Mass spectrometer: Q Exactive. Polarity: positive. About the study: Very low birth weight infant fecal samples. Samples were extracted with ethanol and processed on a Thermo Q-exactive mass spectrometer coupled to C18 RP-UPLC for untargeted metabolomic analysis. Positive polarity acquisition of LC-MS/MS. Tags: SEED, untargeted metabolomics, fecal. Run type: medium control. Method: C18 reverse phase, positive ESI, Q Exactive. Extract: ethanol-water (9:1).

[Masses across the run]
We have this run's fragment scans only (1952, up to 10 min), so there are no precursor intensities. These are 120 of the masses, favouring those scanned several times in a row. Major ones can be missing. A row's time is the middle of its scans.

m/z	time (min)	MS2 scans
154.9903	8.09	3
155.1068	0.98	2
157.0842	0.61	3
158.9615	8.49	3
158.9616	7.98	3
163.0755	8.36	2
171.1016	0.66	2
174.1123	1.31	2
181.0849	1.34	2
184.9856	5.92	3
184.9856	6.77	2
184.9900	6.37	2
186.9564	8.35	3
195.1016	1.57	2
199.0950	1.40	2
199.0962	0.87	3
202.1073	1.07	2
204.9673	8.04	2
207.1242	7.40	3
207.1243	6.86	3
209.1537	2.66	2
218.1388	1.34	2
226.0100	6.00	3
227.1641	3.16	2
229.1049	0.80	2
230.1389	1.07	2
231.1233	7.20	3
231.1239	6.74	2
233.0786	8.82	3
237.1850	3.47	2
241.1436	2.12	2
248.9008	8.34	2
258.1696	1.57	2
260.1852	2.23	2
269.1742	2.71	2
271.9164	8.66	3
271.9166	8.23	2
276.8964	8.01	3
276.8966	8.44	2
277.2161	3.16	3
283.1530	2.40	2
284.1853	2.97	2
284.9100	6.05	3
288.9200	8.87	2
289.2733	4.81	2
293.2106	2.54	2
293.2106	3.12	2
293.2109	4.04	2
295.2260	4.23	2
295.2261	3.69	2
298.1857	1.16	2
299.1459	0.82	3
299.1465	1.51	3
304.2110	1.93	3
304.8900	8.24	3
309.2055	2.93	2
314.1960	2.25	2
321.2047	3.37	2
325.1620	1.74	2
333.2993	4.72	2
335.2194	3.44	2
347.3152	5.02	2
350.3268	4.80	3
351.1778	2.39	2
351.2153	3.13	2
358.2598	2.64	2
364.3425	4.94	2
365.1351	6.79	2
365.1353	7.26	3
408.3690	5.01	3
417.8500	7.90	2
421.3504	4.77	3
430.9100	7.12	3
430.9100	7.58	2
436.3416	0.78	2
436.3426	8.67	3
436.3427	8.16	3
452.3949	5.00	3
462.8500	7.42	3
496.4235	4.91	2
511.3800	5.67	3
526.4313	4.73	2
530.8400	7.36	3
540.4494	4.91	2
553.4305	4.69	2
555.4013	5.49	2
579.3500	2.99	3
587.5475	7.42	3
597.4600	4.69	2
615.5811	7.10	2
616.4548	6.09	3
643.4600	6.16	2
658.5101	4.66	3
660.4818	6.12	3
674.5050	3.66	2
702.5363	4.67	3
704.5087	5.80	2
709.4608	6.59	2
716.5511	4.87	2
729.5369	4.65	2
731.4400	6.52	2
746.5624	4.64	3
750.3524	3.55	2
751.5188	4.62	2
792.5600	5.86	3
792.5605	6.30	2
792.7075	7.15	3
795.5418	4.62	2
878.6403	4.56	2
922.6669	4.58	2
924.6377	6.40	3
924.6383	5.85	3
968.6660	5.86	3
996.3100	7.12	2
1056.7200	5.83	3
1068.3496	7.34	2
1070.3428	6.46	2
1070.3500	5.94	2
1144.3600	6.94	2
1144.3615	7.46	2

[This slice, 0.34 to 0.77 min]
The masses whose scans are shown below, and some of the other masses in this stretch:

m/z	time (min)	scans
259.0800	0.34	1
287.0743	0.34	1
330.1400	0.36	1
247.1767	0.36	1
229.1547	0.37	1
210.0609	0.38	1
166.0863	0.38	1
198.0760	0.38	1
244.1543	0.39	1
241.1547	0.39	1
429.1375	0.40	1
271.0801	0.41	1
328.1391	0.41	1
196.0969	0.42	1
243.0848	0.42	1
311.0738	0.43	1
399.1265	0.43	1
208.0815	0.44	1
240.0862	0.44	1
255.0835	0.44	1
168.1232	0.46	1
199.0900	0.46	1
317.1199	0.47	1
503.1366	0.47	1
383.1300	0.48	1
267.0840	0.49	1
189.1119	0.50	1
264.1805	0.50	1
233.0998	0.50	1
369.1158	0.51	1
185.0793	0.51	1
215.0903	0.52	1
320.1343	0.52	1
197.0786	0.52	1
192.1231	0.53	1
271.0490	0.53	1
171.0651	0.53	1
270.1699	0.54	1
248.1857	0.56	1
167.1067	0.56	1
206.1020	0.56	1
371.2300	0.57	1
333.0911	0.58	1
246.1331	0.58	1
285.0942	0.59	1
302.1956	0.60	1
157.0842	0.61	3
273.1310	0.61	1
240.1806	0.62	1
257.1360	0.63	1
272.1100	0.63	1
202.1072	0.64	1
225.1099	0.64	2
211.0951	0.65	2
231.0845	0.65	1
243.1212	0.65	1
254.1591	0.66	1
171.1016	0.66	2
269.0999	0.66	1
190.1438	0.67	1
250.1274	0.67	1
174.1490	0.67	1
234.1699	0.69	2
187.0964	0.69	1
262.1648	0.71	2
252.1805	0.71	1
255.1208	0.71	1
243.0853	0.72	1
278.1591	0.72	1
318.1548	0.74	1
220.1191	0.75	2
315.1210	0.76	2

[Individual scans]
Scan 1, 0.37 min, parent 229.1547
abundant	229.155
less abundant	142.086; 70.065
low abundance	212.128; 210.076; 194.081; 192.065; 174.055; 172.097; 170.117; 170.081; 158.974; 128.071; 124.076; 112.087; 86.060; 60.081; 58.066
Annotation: Likely formula C11H20N2O3 ([M+H]+, ion C11H21N2O3+).
Assigned peaks:
  229.155 precursor
  212.128 C11H18NO3+ (NH3 lost)
  172.097 C8H14NO3+ (C3H7N lost)
  170.117 C9H16NO2+ (C2H5NO lost)
  170.081 C8H12NO3+ (C3H9N lost)
  142.086 C7H12NO2+ (C4H9NO lost)
  128.071 C6H10NO2+
  124.076 C7H10NO+
  86.060 C4H8NO+
  70.065 C4H8N+
  60.081 C3H10N+
  58.066 C3H8N+

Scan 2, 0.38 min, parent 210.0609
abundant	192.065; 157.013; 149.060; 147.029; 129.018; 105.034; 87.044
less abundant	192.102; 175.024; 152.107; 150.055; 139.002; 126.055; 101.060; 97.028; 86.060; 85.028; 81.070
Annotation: The ion is C6H12NO7+.
Assigned peaks:
  175.024 C6H7O6+ (H2O + NH3 lost)
  157.013 C6H5O5+ (2 H2O + NH3 lost)
  147.029 C5H7O5+ (CH5NO2 lost)
  129.018 C5H5O4+
  101.060 C5H9O2+
  97.028 C5H5O2+
  87.044 C4H7O2+
  86.060 C4H8NO+
  85.028 C4H5O2+
Ranked candidates for C6H8O7 [M+NH4]+:
  0.25 Citric acid, O=C(O)CC(O)(CC(=O)O)C(=O)O
  0.75 other

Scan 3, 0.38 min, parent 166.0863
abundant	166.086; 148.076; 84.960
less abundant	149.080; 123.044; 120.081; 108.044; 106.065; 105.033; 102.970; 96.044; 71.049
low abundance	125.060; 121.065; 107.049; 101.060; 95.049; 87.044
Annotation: Likely formula C9H11NO2 ([M+H]+, ion C9H12NO2+).
Assigned peaks:
  166.086 precursor
  148.076 C9H10NO+ (H2O lost)
  123.044 C7H7O2+ (C2H5N lost)
  120.081 C8H10N+ (CH2O2 lost)
  108.044 C6H6NO+ (C3H6O lost)
  106.065 C7H8N+ (C2H4O2 lost)
  105.033 C7H5O+ (C2H7NO lost)
  96.044 C5H6NO+ (C4H6O lost)
  87.044 C4H7O2+ (C5H5N lost)
  71.049 C4H7O+ (C5H5NO lost)

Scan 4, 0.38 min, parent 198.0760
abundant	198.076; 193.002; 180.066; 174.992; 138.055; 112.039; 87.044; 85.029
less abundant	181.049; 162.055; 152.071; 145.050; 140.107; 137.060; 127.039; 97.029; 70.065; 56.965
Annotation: Probably not a sample metabolite as such: calcium adduct ion, CaC3H16N3O4+.

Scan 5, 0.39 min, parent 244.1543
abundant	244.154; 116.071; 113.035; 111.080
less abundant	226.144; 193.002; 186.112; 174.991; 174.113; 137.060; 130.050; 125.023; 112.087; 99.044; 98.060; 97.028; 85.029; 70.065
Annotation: The ion is C12H22NO4+.
Assigned peaks:
  244.154 precursor
  226.144 C12H20NO3+ (H2O lost)
  186.112 C9H16NO3+ (C3H6O lost)
  174.113 C8H16NO3+ (C4H6O lost)
  130.050 C5H8NO3+
  125.023 C6H5O3+
  116.071 C5H10NO2+
  111.080 C7H11O+
  99.044 C5H7O2+
  98.060 C5H8NO+
  97.028 C5H5O2+
  85.029 C4H5O2+
  70.065 C4H8N+

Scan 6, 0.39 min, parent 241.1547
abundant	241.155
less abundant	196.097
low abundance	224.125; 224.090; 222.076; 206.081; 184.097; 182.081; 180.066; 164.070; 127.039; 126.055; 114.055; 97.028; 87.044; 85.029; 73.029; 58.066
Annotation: Ion formula probably C12H21N2O3+.
Assigned peaks:
  241.155 precursor
  196.097 C10H14NO3+ (C2H7N lost)
  184.097 C9H14NO3+ (C3H7N lost)
  182.081 C9H12NO3+ (C3H9N lost)
  164.070 C9H10NO2+
  127.039 C6H7O3+
  126.055 C6H8NO2+
  114.055 C5H8NO2+
  97.028 C5H5O2+
  87.044 C4H7O2+
  85.029 C4H5O2+
  73.029 C3H5O2+
  58.066 C3H8N+

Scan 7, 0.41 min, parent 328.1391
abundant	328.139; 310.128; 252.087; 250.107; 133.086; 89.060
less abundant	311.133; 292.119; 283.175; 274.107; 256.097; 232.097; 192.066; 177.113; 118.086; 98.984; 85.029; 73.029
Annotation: The ion is C15H22NO7+.
Assigned peaks:
  328.139 precursor
  310.128 C15H20NO6+ (H2O lost)
  292.119 C15H18NO5+ (2 H2O lost)
  274.107 C15H16NO4+ (3 H2O lost)
  256.097 C15H14NO3+
  252.087 C12H14NO5+ (C3H8O2 lost)
  250.107 C13H16NO4+ (C2H6O3 lost)
  232.097 C13H14NO3+
  192.066 C10H10NO3+
  177.113 C8H17O4+
  133.086 C6H13O3+
  118.086 C5H12NO2+
  89.060 C4H9O2+
  85.029 C4H5O2+
  73.029 C3H5O2+

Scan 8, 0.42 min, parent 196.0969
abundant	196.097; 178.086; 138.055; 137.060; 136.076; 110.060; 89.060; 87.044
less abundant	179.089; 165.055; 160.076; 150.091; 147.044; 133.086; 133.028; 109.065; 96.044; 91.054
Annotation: The ion is C10H14NO3+.
Assigned peaks:
  196.097 precursor
  178.086 C10H12NO2+ (H2O lost)
  165.055 C9H9O3+ (CH5N lost)
  160.076 C10H10NO+ (2 H2O lost)
  150.091 C9H12NO+ (CH2O2 lost)
  147.044 C9H7O2+
  138.055 C7H8NO2+ (C3H6O lost)
  137.060 C8H9O2+ (C2H5NO lost)
  136.076 C8H10NO+ (C2H4O2 lost)
  133.028 C8H5O2+
  110.060 C6H8NO+ (C4H6O2 lost)
  109.065 C7H9O+ (C3H5NO2 lost)
  96.044 C5H6NO+
  91.054 C7H7+
  89.060 C4H9O2+
  87.044 C4H7O2+

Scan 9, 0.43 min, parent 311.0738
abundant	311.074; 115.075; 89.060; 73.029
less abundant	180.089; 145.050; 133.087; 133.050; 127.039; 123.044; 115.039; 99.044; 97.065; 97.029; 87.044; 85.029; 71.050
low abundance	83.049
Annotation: Fragments with one fitting formula: 133.087 C6H13O3+, 115.039 C5H7O3+, 89.060 C4H9O2+, 87.044 C4H7O2+, 85.029 C4H5O2+, 73.029 C3H5O2+, 71.050 C4H7O+. Often a marker: 133.087 (polyethylene glycol unit), 89.060 (polyethylene glycol unit); isomers are possible. Tentative formulas, best first: C12H16NaO8+ 0.34. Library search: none.

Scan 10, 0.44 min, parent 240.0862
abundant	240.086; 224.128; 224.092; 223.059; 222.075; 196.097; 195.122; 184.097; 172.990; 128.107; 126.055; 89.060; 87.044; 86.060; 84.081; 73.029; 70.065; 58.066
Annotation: Likely formula C11H13NO5 ([M+H]+, ion C11H14NO5+).
Assigned peaks:
  240.086 precursor
  223.059 C11H11O5+ (NH3 lost)
  222.075 C11H12NO4+ (H2O lost)
  196.097 C10H14NO3+ (CO2 lost)
  184.097 C9H14NO3+ (C2O2 lost)
  126.055 C6H8NO2+
  89.060 C4H9O2+
  87.044 C4H7O2+
  86.060 C4H8NO+
  84.081 C5H10N+
  73.029 C3H5O2+
  70.065 C4H8N+
  58.066 C3H8N+

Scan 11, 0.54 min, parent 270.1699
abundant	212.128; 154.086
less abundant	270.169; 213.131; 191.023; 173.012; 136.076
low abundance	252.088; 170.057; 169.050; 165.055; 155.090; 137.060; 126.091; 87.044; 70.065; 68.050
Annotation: Tentative formulas, best first: C14H24NO4+ 0.71. Assuming C14H24NO4+: fragment formulas: 212.128 C11H18NO3+, 154.086 C8H12NO2+, 136.076 C8H10NO+, 126.091 C7H12NO+, 68.050 C4H6N+. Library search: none.

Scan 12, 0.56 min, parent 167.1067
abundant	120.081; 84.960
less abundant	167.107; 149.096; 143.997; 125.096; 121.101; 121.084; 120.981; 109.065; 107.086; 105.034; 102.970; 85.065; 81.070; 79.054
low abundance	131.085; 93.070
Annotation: Losses from the precursor: C2H4O2 to 107.086. Fragments with one fitting formula: 121.101 C9H13+, 120.081 C8H10N+, 107.086 C8H11+, 81.070 C6H9+, 79.054 C6H7+. Often a marker: 120.081 (phenylalanine immonium); isomers are possible. No formula scored well. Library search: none.

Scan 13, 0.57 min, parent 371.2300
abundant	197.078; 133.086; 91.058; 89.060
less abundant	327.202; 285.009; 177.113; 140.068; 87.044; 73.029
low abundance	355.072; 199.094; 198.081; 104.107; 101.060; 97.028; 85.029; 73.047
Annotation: Likely Octaethylene glycol, OCCOCCOCCOCCOCCOCCOCCOCCO or a close isomer (C16H34O9, [M+H]+). Class: Organooxygen compounds.
Assigned peaks:
  327.202 C14H31O8+ (C2H4O lost)
  177.113 C8H17O4+
  133.086 C6H13O3+
  89.060 C4H9O2+
  87.044 C4H7O2+
  73.029 C3H5O2+
Ranked candidates for C16H34O9 [M+H]+:
  0.50 Octaethylene glycol, OCCOCCOCCOCCOCCOCCOCCOCCO
  0.50 other

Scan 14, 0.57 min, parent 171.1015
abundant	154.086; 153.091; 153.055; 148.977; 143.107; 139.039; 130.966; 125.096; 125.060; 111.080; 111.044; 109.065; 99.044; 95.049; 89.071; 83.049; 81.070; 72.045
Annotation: Losses from the precursor: H2O to 153.091, CO to 143.107, C2H6O to 125.060, C2H4O2 to 111.080. Fragments with one fitting formula: 81.070 C6H9+. No formula scored well. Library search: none.

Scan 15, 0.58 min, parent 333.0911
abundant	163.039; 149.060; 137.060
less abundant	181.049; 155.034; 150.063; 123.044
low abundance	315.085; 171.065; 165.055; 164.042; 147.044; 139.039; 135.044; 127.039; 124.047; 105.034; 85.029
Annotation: Tentative formulas, best first: C16H17N2O4S+ 0.32. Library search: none.

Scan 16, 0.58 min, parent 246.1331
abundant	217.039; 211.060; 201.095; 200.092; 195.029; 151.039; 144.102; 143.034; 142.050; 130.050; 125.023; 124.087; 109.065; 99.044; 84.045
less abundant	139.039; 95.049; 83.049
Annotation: Likely formula C11H19NO5 ([M+H]+, ion C11H20NO5+).
Assigned peaks:
  200.092 C9H14NO4+ (C2H6O lost)
  151.039 C8H7O3+
  144.102 C7H14NO2+
  143.034 C6H7O4+
  142.050 C6H8NO3+
  130.050 C5H8NO3+
  125.023 C6H5O3+
  109.065 C7H9O+
  99.044 C5H7O2+
  95.049 C6H7O+
  84.045 C4H6NO+
  83.049 C5H7O+

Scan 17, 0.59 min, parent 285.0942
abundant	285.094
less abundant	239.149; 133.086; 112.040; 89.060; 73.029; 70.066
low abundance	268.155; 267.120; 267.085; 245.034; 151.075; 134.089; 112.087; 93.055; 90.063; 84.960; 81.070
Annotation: Fragments with one fitting formula: 112.040 C5H6NO2+, 93.055 C3H9O3+, 89.060 C4H9O2+, 81.070 C6H9+, 73.029 C3H5O2+, 70.066 C4H8N+. Often a marker: 89.060 (polyethylene glycol unit), 70.066 (proline immonium); isomers are possible. No formula scored well. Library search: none.

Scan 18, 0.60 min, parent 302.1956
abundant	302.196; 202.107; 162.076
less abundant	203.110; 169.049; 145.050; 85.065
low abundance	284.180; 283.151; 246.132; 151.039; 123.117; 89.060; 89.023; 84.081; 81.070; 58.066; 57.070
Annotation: Likely CC1(C)CC(O)CC(C)(C)N1CCOC(=O)CCC(=O)O (C15H27NO5, [M+H]+).
Assigned peaks:
  302.196 precursor
  202.107 C9H16NO4+
  162.076 C6H12NO4+
  145.050 C6H9O4+
  123.117 C9H15+
  85.065 C5H9O+
Ranked candidates for C15H27NO5 [M+H]+:
  0.72 CC1(C)CC(O)CC(C)(C)N1CCOC(=O)CCC(=O)O
  0.28 other

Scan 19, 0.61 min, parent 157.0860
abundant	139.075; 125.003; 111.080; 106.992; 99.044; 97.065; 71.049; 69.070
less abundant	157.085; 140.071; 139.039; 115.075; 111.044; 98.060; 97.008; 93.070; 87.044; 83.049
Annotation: Likely formula C8H12O3 ([M+H]+, ion C8H13O3+).
Assigned peaks:
  157.085 precursor
  139.075 C8H11O2+ (H2O lost)
  115.075 C6H11O2+ (C2H2O lost)
  111.080 C7H11O+ (CH2O2 lost)
  111.044 C6H7O2+ (C2H6O lost)
  99.044 C5H7O2+ (C3H6O lost)
  97.065 C6H9O+ (C2H4O2 lost)
  93.070 C7H9+ (CH2O2 + H2O lost)
  87.044 C4H7O2+ (C4H6O lost)
  83.049 C5H7O+ (C3H6O2 lost)
  71.049 C4H7O+ (C4H6O2 lost)
  69.070 C5H9+ (C3H4O3 lost)

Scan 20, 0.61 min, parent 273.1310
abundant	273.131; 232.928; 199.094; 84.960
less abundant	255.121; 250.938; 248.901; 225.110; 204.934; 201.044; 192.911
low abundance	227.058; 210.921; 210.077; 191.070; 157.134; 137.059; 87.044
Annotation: Losses from the precursor: H2O to 255.121. Fragments with one fitting formula: 87.044 C4H7O2+. No formula scored well. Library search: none.

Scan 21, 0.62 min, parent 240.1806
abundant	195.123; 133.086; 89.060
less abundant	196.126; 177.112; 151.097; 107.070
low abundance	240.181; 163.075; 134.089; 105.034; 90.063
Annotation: Likely 3,6,9,12-Tetraoxatetradecan-1-ol, CCOCCOCCOCCOCCO (C10H22O5, [M+NH4]+). Class: Organooxygen compounds.
Assigned peaks:
  240.181 precursor
  195.123 C8H19O5+ (C2H7N lost)
  177.112 C8H17O4+
  151.097 C6H15O4+ (C4H11NO lost)
  107.070 C4H11O3+
  89.060 C4H9O2+
Ranked candidates for C10H22O5 [M+NH4]+:
  0.73 3,6,9,12-Tetraoxatetradecan-1-ol, CCOCCOCCOCCOCCO
  0.27 other

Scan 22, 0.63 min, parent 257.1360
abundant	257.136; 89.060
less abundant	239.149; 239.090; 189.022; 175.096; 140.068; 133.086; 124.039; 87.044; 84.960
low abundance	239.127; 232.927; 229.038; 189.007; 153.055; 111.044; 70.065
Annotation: Fragments with one fitting formula: 89.060 C4H9O2+, 87.044 C4H7O2+, 70.065 C4H8N+. Often a marker: 89.060 (polyethylene glycol unit); isomers are possible. No formula scored well. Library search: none.

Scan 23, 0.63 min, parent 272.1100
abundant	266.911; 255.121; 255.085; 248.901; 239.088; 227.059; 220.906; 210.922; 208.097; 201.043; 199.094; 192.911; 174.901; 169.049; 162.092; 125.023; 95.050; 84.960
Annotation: Ion formula probably C10H19NNaO6+. This ion alone may not settle the call.

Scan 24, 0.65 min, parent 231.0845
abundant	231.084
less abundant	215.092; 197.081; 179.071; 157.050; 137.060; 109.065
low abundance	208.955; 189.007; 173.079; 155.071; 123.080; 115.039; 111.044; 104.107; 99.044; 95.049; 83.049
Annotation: Ion formula probably C8H16NaO6+. A better scan would help confirm this.
Assigned peaks:
  231.084 precursor
  173.079 C6H14NaO4+ (C2H2O2 lost)
  157.050 C7H9O4+
  155.071 C8H11O3+
  137.060 C8H9O2+
  123.080 C8H11O+
  115.039 C5H7O3+
  111.044 C6H7O2+
  109.065 C7H9O+
  99.044 C5H7O2+
  95.049 C6H7O+
  83.049 C5H7O+

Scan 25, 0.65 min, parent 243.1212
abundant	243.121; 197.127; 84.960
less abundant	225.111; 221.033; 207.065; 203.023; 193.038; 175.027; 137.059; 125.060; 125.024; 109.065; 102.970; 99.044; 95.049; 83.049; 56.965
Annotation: Losses from the precursor: H2O to 225.111. Fragments with one fitting formula: 125.024 C6H5O3+. No formula scored well. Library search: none.

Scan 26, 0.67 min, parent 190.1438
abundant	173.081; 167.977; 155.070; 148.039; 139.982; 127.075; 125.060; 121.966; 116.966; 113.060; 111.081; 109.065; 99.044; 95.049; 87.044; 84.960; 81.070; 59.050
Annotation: Likely formula C9H16O3 ([M+NH4]+, ion C9H20NO3+).

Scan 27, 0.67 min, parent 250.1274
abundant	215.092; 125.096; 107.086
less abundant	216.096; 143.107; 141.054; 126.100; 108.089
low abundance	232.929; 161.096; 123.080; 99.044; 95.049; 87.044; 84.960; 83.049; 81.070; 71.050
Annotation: Likely formula C10H16O6 ([M+NH4]+, ion C10H20NO6+). A better scan would help confirm this.
Assigned peaks:
  215.092 C10H15O5+ (H2O + NH3 lost)
  143.107 C8H15O2+
  141.054 C7H9O3+
  125.096 C8H13O+
  123.080 C8H11O+
  107.086 C8H11+
  99.044 C5H7O2+
  95.049 C6H7O+
  83.049 C5H7O+
  81.070 C6H9+

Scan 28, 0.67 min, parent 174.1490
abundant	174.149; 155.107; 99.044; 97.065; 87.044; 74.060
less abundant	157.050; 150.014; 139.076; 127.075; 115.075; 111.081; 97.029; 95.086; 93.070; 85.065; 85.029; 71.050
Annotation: [M+H]+ of C9H19NO2; best candidate, uncertain: CC1(C)CC(O)CC(C)(C)N1O.
Assigned peaks:
  174.149 precursor
  115.075 C6H11O2+ (C3H9N lost)
  111.081 C7H11O+
  97.065 C6H9O+
  95.086 C7H11+
  93.070 C7H9+
  87.044 C4H7O2+ (C5H13N lost)
  85.065 C5H9O+ (C4H11NO lost)
  85.029 C4H5O2+
  74.060 C3H8NO+
  71.050 C4H7O+
Ranked candidates for C9H19NO2 [M+H]+:
  0.55 CC1(C)CC(O)CC(C)(C)N1O
  0.03 3,3,7,7-tetramethyloxazepan-5-ol, CC1(C)CC(O)CC(C)(C)ON1
  0.42 other

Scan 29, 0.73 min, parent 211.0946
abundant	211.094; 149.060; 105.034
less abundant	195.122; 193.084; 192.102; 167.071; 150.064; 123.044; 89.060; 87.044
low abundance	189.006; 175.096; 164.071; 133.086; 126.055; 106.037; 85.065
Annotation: The ion is C9H16NaO4+. This ion alone may not settle the call.

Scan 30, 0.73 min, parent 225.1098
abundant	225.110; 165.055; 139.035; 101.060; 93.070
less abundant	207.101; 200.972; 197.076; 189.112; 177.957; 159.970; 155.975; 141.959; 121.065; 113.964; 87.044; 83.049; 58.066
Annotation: Likely formula C10H18O4 ([M+Na]+, ion C10H18NaO4+).
Assigned peaks:
  225.110 precursor
  189.112 C9H17O4+ (CHNa lost)
  121.065 C8H9O+
  101.060 C5H9O2+
  93.070 C7H9+
  87.044 C4H7O2+
  83.049 C5H7O+

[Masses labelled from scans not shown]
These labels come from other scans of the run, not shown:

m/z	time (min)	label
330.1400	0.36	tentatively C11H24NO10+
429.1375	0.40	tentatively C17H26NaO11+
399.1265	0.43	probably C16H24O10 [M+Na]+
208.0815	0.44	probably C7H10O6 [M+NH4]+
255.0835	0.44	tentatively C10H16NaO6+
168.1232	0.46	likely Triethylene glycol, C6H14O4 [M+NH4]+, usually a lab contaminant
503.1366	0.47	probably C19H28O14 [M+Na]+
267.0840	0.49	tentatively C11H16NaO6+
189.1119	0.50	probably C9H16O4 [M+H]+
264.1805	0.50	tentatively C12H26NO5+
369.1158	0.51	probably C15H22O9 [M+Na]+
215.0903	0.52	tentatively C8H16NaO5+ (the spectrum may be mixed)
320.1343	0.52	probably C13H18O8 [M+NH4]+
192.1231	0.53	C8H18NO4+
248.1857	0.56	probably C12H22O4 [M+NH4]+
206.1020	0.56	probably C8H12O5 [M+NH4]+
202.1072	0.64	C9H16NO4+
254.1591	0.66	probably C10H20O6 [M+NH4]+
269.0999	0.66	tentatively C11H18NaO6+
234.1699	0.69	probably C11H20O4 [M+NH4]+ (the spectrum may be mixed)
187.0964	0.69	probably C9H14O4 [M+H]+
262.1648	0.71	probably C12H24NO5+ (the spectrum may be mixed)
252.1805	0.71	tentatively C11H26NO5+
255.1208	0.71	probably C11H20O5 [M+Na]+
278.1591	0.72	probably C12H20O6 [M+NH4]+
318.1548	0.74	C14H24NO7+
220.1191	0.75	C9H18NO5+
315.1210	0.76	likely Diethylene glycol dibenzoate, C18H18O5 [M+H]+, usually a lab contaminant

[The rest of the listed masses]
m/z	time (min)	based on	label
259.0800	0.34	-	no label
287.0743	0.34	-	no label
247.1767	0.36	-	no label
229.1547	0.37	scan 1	probably C11H20N2O3 [M+H]+
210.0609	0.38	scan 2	C6H12NO7+
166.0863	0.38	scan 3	probably C9H11NO2 [M+H]+
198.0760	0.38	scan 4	probably a calcium adduct ion
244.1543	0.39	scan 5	C12H22NO4+
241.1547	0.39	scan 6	tentatively C12H21N2O3+
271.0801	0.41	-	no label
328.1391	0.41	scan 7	C15H22NO7+
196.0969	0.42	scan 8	C10H14NO3+
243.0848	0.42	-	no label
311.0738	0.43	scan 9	no label
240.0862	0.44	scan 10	probably C11H13NO5 [M+H]+
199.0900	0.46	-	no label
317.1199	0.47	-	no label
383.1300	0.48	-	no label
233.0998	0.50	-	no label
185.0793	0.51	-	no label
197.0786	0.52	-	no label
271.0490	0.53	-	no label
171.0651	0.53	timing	probably [M+H-H2O]+ of the molecule that gives 206.1020 (C8H12O5)
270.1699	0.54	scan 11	no label
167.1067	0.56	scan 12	no label
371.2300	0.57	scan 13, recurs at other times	likely Octaethylene glycol or an isomer, C16H34O9 [M+H]+, usually a lab contaminant (perhaps background, or a peak's tail)
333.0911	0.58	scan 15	no label
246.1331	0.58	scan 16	probably C11H19NO5 [M+H]+
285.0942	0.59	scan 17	no label
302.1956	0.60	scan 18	likely CC1(C)CC(O)CC(C)(C)N1CCOC(=O)CCC(=O)O, C15H27NO5 [M+H]+, usually a lab contaminant
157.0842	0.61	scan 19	probably C8H12O3 [M+H]+
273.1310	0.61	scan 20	no label
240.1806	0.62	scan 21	likely 3,6,9,12-Tetraoxatetradecan-1-ol, C10H22O5 [M+NH4]+, usually a lab contaminant
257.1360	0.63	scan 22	no label
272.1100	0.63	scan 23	tentatively C10H19NNaO6+
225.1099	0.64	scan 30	probably C10H18O4 [M+Na]+
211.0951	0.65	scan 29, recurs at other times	probably C9H16NaO4+ (perhaps background, or a peak's tail)
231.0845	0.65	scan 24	tentatively C8H16NaO6+
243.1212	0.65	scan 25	no label
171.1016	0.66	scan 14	no label
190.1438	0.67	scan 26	probably C9H16O3 [M+NH4]+
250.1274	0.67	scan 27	probably C10H16O6 [M+NH4]+
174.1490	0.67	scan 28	tentatively CC1(C)CC(O)CC(C)(C)N1O, C9H19NO2 [M+H]+
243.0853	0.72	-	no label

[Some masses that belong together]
- At 0.56 min, 2 masses probably come from one molecule, C8H12O5: 206.1020 [M+NH4]+ and 171.0651 [M+H-H2O]+.